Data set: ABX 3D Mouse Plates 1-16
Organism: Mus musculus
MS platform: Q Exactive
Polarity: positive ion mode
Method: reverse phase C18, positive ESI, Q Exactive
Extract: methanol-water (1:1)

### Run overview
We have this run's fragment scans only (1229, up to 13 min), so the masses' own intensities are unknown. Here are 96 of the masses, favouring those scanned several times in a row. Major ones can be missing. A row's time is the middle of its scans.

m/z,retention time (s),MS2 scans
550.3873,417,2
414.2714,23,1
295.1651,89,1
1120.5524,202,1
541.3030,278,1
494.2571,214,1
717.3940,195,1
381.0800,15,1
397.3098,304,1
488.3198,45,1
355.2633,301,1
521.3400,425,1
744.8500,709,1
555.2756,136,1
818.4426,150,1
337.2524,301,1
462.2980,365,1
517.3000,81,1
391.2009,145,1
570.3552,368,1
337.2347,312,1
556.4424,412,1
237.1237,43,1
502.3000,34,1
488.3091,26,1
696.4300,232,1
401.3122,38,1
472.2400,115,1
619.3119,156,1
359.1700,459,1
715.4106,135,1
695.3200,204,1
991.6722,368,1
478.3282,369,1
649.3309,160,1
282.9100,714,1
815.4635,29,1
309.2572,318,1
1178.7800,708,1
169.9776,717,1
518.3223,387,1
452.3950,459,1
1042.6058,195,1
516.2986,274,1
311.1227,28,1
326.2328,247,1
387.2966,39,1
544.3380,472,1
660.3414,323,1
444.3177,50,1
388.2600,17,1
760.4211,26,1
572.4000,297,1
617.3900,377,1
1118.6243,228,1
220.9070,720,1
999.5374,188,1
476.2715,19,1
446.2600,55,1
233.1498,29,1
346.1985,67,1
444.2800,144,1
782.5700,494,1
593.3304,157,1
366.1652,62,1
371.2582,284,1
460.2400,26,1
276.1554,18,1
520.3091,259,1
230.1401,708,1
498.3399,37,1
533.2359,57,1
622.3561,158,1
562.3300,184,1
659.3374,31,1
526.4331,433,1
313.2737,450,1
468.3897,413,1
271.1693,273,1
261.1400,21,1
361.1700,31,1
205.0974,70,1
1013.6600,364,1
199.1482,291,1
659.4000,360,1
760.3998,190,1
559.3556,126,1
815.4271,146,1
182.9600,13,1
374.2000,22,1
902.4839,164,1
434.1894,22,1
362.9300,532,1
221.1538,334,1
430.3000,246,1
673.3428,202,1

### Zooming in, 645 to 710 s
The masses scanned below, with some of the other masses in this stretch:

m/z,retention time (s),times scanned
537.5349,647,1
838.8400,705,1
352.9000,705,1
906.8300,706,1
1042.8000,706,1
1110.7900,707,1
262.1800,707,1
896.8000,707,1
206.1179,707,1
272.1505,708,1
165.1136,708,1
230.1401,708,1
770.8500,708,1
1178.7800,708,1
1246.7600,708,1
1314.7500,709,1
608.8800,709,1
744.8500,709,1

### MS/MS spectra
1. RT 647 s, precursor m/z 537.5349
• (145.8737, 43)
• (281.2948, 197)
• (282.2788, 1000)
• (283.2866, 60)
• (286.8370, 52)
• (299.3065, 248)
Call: Tentatively N-[2-(hexadecanoylamino)ethyl]hexadecanamide, CCCCCCCCCCCCCCCC(=O)NCCNC(=O)CCCCCCCCCCCCCCC or a related isomer (C34H68N2O2, [M+H]+). Estimated probability 0.53.
Annotated peaks:
  281.2948: C18H37N2+
  282.2788: C18H36NO+
  299.3065: C18H39N2O+

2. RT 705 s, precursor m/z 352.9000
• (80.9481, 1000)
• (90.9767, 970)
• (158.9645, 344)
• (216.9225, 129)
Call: Likely inorganic or metal-containing ion. Estimated probability 0.80.

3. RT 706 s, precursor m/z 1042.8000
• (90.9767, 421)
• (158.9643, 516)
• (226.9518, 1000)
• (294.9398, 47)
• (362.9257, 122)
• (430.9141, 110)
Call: Likely salt cluster ion. Estimated probability 0.90.

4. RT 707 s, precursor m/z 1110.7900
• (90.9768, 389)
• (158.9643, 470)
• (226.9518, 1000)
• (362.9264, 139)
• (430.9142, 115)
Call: Likely salt cluster ion. Estimated probability 0.89.

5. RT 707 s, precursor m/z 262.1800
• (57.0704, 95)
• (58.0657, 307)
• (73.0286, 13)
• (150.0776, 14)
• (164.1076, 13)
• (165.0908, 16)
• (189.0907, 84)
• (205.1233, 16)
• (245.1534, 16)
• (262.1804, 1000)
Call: Composition C16H24NO2+; not identified further. Estimated probability 1.00.
Annotated peaks:
  57.0704: C4H9+
  58.0657: C3H8N+
  73.0286: C3H5O2+ loss of C13H19N
  164.1076: C10H14NO+ loss of C6H10O
  165.0908: C10H13O2+ loss of C6H11N
  189.0907: C12H13O2+ loss of C4H11N
  205.1233: C13H17O2+ loss of C3H7N
  245.1534: C16H21O2+ loss of NH3
  262.1804: precursor

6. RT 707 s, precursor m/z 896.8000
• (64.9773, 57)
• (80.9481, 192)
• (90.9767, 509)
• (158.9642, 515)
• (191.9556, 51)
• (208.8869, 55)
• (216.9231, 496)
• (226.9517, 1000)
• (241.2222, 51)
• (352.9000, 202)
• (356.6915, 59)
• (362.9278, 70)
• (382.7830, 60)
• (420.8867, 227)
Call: Reads as salt cluster ion (C12H12O24ClNa14+). Estimated probability 0.86.

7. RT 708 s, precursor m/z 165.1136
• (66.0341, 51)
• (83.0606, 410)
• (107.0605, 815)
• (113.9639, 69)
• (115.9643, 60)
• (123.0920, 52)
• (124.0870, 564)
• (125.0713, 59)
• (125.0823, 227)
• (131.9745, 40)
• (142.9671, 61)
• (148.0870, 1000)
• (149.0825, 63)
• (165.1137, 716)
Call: Composition C8H13N4+; not identified further. Estimated probability 1.00.
Annotated peaks:
  66.0341: C4H4N+ loss of C4H9N3
  83.0606: C4H7N2+ loss of C4H6N2
  107.0605: C6H7N2+ loss of C2H6N2
  123.0920: C7H11N2+ loss of CH2N2
  124.0870: C6H10N3+ loss of C2H3N
  125.0823: C5H9N4+ loss of C3H4
  148.0870: C8H10N3+ loss of NH3
  149.0825: C7H9N4+ loss of CH4
  165.1137: precursor

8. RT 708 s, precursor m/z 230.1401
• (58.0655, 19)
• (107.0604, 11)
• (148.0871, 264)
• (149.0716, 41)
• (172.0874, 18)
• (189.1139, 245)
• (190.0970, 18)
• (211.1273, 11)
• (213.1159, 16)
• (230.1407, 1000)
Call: Composition C12H16N5+; not identified further. Estimated probability 1.00.
Annotated peaks:
  58.0655: C3H8N+ loss of C9H8N4
  107.0604: C6H7N2+ loss of C6H9N3
  148.0871: C8H10N3+ loss of C4H6N2
  172.0874: C10H10N3+ loss of C2H6N2
  189.1139: C10H13N4+ loss of C2H3N
  230.1407: precursor

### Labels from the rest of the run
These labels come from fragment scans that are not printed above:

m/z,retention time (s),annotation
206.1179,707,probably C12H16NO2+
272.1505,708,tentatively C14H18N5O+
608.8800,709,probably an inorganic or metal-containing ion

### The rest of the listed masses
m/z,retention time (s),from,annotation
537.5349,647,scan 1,"tentatively N-[2-(hexadecanoylamino)ethyl]hexadecanamide or an isomer, C34H68N2O2 [M+H]+, usually a lab contaminant"
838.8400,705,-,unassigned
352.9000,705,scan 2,probably an inorganic or metal-containing ion
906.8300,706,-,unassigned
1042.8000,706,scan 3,probably a salt cluster ion
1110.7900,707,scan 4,probably a salt cluster ion
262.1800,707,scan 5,C16H24NO2+
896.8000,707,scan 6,probably a salt cluster ion
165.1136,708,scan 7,C8H13N4+
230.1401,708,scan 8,C12H16N5+
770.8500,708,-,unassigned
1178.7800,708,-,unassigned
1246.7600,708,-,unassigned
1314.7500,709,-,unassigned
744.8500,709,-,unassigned